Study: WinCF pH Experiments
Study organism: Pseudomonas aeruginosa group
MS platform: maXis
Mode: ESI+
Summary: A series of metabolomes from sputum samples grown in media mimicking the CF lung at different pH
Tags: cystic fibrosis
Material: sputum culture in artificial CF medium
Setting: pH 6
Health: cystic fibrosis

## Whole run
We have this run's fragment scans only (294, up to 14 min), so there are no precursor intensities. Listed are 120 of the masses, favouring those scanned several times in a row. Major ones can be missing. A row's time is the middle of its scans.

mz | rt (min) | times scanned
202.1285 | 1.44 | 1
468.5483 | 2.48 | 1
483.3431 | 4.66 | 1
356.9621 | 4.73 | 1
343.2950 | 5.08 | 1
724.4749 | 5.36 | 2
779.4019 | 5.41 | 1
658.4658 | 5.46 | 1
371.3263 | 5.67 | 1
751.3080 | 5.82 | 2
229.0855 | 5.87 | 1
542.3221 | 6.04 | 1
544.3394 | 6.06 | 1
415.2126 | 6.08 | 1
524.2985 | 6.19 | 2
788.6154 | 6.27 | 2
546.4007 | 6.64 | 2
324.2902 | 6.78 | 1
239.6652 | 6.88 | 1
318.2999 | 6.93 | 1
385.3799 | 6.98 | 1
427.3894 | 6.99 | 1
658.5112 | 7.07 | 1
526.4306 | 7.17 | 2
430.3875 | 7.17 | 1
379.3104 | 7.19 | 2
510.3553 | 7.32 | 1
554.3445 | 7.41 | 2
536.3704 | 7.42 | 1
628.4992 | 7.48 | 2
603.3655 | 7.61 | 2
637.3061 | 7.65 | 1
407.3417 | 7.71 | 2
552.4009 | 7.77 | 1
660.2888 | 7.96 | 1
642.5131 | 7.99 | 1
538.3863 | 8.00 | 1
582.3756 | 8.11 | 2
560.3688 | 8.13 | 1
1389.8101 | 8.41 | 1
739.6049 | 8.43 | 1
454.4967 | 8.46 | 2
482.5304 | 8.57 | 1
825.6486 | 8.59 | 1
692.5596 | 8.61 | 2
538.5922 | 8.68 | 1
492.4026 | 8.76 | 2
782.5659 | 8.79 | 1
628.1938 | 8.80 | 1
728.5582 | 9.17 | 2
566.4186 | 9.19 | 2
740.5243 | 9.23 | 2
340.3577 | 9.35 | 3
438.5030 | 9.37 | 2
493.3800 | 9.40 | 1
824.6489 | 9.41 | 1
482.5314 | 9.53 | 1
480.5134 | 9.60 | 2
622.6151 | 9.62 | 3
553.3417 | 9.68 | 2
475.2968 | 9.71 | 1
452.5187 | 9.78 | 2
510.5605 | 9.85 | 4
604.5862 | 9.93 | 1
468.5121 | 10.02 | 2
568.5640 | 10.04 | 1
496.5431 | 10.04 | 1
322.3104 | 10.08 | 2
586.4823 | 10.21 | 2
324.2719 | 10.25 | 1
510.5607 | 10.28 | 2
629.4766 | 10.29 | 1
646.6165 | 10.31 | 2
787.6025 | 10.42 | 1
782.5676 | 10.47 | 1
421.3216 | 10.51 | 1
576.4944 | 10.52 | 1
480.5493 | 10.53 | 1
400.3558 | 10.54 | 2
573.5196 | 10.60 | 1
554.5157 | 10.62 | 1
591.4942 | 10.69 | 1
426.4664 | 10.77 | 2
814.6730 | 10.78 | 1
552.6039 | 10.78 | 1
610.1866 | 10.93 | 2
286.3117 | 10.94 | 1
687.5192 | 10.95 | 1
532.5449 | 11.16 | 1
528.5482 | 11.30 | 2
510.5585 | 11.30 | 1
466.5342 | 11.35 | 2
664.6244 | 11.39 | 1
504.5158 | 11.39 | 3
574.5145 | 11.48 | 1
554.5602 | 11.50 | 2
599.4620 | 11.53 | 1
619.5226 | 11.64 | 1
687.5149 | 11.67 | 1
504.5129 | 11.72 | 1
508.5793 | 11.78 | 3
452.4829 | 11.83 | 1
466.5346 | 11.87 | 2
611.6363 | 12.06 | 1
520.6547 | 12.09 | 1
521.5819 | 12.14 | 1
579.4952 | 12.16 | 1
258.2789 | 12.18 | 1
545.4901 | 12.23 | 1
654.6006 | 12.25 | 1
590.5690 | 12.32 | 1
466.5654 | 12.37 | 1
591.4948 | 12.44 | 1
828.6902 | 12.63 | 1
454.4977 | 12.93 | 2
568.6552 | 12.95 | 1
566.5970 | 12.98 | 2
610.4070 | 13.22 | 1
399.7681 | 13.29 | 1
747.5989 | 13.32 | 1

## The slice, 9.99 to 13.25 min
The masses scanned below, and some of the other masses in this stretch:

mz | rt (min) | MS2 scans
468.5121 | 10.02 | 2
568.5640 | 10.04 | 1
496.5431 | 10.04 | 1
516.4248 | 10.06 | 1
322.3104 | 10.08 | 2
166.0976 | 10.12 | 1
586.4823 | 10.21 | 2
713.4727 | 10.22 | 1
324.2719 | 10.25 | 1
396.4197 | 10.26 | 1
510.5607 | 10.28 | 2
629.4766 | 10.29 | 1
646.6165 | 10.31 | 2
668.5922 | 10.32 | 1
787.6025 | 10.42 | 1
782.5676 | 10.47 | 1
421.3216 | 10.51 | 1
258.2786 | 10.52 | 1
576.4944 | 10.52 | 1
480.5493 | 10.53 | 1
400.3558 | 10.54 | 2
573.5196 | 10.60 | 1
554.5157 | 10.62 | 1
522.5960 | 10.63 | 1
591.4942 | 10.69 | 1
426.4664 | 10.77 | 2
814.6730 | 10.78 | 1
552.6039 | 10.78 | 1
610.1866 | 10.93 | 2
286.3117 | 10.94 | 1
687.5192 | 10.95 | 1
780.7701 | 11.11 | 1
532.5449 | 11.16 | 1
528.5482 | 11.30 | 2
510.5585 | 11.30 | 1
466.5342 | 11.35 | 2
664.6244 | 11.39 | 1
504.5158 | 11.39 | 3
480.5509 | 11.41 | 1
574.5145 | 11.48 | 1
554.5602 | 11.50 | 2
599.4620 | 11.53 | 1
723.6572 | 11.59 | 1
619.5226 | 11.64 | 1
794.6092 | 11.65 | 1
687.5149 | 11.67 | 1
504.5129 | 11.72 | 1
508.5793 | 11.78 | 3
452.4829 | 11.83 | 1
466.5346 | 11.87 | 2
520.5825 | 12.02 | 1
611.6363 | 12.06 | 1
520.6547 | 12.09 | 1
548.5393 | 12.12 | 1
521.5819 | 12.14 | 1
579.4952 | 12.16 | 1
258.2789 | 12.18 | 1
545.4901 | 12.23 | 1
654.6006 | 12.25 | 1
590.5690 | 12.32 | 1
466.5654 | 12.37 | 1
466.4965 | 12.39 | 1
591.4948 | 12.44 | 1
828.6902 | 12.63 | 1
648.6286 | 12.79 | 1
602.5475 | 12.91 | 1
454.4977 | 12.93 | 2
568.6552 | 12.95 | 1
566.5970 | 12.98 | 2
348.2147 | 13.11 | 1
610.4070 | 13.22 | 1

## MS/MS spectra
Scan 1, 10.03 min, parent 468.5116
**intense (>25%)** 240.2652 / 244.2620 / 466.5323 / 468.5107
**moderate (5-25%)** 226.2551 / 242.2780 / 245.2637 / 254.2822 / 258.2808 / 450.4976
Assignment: Best ion formula, uncertain: C31H66NO+. A better scan would help confirm this.

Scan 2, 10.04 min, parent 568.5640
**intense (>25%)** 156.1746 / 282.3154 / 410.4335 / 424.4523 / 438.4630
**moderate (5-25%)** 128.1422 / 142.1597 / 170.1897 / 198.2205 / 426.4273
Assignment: Best ion formula, uncertain: C36H74NO3+. A better scan would help confirm this. Confidence 0.73.
Peak formulas, by exact mass: 128.1422 = C8H18N+ | 142.1597 = C9H20N+ | 156.1746 = C10H22N+ | 170.1897 = C11H24N+ | 198.2205 = C13H28N+ | 282.3154 = C19H40N+ | 410.4335 = C27H56NO+ | 424.4523 = C28H58NO+ | 426.4273 = C27H56NO2+

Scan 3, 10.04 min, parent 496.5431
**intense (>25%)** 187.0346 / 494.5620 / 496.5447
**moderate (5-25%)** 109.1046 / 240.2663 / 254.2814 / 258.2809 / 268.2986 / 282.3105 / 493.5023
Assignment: Best ion formula, uncertain: C33H70NO+. A better scan would help confirm this.

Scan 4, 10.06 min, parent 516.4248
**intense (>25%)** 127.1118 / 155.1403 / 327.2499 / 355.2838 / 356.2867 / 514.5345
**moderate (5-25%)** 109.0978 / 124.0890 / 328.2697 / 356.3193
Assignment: Best ion formula, uncertain: C29H58NO6+.

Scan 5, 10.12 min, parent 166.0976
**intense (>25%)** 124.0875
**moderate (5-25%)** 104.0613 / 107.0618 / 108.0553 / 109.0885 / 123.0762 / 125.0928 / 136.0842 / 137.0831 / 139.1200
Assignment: Ion C8H12N3O+, likely [M+H]+ of C8H11N3O; structure open. Confidence 0.84. Likely class: Organonitrogen compounds. A better scan would help confirm this.
Peak formulas, by exact mass: 108.0553 = C5H6N3+ (C3H6O lost) | 124.0875 = C6H10N3+ (C2H2O lost)

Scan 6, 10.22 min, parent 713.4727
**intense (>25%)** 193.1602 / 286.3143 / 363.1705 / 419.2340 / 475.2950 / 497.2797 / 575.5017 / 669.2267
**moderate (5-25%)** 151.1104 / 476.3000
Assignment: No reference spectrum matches. No formula scored well.

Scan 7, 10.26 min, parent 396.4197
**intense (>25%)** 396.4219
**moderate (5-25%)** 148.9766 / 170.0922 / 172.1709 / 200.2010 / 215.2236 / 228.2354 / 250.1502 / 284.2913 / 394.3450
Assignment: Best ion formula, uncertain: C26H54NO+.

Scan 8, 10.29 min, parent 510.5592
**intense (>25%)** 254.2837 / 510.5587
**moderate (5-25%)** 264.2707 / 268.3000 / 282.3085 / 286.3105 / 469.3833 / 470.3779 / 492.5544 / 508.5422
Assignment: Best ion formula, uncertain: C34H72NO+. A better scan would help confirm this.

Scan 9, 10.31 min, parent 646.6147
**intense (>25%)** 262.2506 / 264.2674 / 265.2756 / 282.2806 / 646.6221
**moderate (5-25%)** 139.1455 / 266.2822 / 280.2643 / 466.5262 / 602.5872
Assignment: Lipid: Cer 42:3;O2 (C42H79NO3, [M+H]+). Sum composition; the individual chains are not resolved.
Peak formulas, by exact mass: 264.2674 = C18H34N+ | 266.2822 = C18H36N+ | 280.2643 = C18H34NO+ | 282.2806 = C18H36NO+ | 602.5872 = C40H76NO2+ (C2H4O lost)

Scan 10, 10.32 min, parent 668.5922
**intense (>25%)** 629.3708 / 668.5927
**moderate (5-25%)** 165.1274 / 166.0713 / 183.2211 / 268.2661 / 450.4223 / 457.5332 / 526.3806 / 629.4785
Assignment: Best ion formula, uncertain: C42H79NNaO3+. This ion alone may not settle the call.

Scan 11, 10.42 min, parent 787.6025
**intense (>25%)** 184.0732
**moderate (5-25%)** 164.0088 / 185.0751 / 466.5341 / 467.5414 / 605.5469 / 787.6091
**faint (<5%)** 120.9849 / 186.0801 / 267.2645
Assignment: Best ion formula, uncertain: C44H85NO8P+. The selected precursor is its M+1 isotope peak. Confidence 0.67.

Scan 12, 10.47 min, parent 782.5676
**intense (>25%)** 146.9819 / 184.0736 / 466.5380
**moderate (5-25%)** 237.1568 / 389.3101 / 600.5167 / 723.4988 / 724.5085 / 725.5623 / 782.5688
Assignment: Probably PC 36:4, C44H80NO8P, as [M+H]+.

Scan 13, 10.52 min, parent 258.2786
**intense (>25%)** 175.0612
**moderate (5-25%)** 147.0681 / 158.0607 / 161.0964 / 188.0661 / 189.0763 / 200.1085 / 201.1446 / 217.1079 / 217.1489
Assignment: Best ion formula, uncertain: C16H36NO+. Much of the strong signal is not assigned to this ion.

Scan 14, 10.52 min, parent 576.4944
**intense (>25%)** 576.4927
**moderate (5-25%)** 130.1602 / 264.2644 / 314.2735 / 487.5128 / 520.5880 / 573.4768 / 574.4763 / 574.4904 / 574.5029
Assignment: Best ion formula, uncertain: C34H67NNaO4+. This ion alone may not settle the call.

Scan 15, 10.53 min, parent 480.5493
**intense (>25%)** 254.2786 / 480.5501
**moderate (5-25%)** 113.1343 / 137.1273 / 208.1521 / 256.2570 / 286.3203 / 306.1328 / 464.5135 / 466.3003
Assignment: Best ion formula, uncertain: C33H70N+.

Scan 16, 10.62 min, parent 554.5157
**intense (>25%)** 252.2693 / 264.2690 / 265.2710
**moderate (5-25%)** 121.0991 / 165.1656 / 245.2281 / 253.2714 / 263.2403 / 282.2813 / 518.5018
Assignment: Probably Cer 34:1;O3, C34H67NO4, as [M+H]+. Confidence 0.74.
Peak formulas, by exact mass: 252.2693 = C17H34N+ | 264.2690 = C18H34N+

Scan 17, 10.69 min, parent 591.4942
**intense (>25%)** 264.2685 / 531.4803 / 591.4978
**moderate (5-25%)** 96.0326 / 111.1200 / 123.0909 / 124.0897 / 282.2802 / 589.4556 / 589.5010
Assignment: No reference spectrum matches. No formula scored well. By mass alone: 123.0909 C7H11N2+.

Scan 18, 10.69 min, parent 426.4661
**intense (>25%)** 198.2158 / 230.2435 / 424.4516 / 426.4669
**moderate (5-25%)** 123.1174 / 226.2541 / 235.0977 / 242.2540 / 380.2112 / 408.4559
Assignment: Best ion formula, uncertain: C28H60NO+. A better scan would help confirm this. Much of the strong signal is not assigned to this ion.

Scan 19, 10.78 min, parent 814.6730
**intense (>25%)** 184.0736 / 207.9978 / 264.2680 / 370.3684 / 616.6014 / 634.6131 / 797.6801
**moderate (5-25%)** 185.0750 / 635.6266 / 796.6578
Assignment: Formula only (level 4): ion C47H93NO7P+; adduct uncertain.
Peak formulas, by exact mass: 184.0736 = C5H15NO4P+ | 264.2680 = C18H34N+ | 370.3684 = C23H48NO2+ | 616.6014 = C41H78NO2+ | 634.6131 = C41H80NO3+ | 796.6578 = C47H91NO6P+ (H2O lost)

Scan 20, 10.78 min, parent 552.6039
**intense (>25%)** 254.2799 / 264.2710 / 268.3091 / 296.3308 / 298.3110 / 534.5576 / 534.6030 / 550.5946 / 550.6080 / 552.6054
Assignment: Best ion formula, uncertain: C37H78NO+. A better scan would help confirm this. Much of the strong signal is not assigned to this ion.

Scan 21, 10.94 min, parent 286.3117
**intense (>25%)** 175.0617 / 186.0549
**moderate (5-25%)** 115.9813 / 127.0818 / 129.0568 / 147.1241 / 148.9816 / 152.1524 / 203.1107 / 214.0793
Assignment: Best ion formula, uncertain: C18H40NO+. A better scan would help confirm this. Much of the strong signal is not assigned to this ion.

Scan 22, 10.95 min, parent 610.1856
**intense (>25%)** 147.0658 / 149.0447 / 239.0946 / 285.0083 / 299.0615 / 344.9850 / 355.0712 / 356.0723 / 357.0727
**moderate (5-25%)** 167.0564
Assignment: Likely siloxane background ion. A better scan would help confirm this. Confidence 0.93.

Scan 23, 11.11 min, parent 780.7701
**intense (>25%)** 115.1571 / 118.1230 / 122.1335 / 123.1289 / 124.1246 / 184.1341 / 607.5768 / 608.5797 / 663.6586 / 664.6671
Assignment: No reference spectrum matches. No formula scored well. By mass alone: 118.1230 C6H16NO+.

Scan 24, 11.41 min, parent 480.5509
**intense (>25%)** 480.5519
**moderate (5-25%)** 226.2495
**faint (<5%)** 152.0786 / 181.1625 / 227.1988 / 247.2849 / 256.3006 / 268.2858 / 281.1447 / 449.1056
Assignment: Best ion formula, uncertain: C33H70N+. A better scan would help confirm this.

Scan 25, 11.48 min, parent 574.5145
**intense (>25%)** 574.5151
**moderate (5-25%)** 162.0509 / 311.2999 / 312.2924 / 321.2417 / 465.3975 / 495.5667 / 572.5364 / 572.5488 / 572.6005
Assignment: The ion is C35H69NNaO3+. This ion alone may not settle the call.

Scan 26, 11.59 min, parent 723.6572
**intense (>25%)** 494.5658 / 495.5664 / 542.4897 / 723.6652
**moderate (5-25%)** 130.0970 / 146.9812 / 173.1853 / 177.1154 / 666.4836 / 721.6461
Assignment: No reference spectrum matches. No formula scored well. By mass alone: 130.0970 C5H12N3O+.

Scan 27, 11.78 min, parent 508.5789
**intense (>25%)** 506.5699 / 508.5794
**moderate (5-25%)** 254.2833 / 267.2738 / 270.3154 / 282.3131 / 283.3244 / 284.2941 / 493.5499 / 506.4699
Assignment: Best ion formula, uncertain: C35H74N+. A better scan would help confirm this.

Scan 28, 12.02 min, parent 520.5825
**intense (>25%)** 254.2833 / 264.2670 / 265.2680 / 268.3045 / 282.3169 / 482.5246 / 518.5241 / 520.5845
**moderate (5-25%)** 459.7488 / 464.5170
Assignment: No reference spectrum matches. No formula scored well. Losses from the precursor: C4H8 to 464.5170.

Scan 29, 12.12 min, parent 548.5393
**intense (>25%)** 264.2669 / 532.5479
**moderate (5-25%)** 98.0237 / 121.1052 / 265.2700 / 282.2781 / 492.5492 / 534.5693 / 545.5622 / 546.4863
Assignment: The fragments point to ceramide: Cer 18:1;O2/18:0, C36H71NO3, [M+H-H2O]+.
Peak formulas, by exact mass: 98.0237 = C4H4NO2+ | 264.2669 = C18H34N+ | 282.2781 = C18H36NO+ | 492.5492 = C34H70N+ (C2O2 lost)

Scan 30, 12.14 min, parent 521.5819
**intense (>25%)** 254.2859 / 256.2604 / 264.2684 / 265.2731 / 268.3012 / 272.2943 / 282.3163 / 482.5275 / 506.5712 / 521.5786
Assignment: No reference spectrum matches. No formula scored well.

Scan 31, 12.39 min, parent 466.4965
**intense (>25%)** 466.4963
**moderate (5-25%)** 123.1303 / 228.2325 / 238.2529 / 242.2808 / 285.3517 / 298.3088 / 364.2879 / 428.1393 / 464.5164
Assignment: Best ion formula, uncertain: C31H64NO+. A better scan would help confirm this.

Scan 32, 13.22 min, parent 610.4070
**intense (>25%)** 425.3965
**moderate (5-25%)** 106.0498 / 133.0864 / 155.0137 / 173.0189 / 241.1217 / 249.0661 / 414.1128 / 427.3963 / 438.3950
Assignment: Ion C30H61NO9P+, likely [M+H]+ of C30H60NO9P; structure open. Confidence 0.75. Likely class: Glycerophospholipids.
Peak formulas, by exact mass: 106.0498 = C3H8NO3+ | 133.0864 = C6H13O3+ | 241.1217 = C16H17O2+ | 249.0661 = C13H14O3P+ | 425.3965 = C27H53O3+ | 438.3950 = C27H52NO3+

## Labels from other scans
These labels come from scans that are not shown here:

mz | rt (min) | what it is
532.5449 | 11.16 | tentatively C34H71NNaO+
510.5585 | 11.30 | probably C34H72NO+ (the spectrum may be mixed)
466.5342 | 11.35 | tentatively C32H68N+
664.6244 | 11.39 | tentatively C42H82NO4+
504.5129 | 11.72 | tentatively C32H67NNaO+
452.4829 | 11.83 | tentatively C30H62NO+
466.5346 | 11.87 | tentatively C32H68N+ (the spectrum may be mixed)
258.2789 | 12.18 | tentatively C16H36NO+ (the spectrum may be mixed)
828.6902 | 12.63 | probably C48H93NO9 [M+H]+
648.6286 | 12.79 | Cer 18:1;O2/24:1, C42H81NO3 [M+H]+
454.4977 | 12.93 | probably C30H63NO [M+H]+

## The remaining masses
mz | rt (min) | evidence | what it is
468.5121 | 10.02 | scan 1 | tentatively C31H66NO+
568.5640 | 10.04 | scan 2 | tentatively C36H74NO3+
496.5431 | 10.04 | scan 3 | tentatively C33H70NO+
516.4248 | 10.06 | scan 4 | tentatively C29H58NO6+
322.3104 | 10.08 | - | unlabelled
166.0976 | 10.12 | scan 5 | probably C8H11N3O [M+H]+
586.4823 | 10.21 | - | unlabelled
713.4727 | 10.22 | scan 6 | unlabelled
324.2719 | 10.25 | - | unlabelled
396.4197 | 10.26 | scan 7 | tentatively C26H54NO+
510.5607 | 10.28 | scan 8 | tentatively C34H72NO+
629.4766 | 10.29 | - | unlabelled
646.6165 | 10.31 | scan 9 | Cer 42:3;O2, C42H79NO3 [M+H]+
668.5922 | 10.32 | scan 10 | tentatively C42H79NNaO3+
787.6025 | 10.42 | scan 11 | perhaps an isotope peak of C44H85NO8P+
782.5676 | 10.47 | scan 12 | likely PC 36:4, C44H80NO8P [M+H]+
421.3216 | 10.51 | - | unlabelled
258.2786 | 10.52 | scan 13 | tentatively C16H36NO+ (the spectrum may be mixed)
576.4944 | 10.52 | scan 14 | tentatively C34H67NNaO4+
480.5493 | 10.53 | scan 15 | tentatively C33H70N+
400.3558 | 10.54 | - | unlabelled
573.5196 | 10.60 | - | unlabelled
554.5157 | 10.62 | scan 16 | likely Cer 34:1;O3, C34H67NO4 [M+H]+
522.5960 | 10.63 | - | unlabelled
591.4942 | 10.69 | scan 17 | unlabelled
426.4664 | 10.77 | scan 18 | tentatively C28H60NO+ (the spectrum may be mixed)
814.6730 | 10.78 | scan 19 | C47H93NO7P+
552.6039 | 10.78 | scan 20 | tentatively C37H78NO+ (the spectrum may be mixed)
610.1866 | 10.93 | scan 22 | probably a siloxane background ion
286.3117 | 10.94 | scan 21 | tentatively C18H40NO+ (the spectrum may be mixed)
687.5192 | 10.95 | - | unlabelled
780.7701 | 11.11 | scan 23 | unlabelled
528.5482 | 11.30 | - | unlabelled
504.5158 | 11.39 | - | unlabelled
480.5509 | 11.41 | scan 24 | tentatively C33H70N+
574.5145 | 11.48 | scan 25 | probably C35H69NNaO3+
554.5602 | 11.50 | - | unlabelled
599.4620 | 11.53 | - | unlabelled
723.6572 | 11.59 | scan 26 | unlabelled
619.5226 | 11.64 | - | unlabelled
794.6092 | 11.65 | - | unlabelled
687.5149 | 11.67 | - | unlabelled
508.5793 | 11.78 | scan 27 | tentatively C35H74N+
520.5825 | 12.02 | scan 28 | unlabelled
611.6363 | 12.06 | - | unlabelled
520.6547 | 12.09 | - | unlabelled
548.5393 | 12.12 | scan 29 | Cer 18:1;O2/18:0, C36H71NO3 [M+H-H2O]+
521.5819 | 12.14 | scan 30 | unlabelled
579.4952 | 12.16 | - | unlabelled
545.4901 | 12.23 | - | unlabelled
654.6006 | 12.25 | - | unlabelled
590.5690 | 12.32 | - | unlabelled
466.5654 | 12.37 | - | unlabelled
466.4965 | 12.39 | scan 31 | tentatively C31H64NO+
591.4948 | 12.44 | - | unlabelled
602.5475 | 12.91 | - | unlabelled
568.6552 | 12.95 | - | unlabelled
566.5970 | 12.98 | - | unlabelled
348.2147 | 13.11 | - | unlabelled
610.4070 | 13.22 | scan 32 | probably C30H60NO9P [M+H]+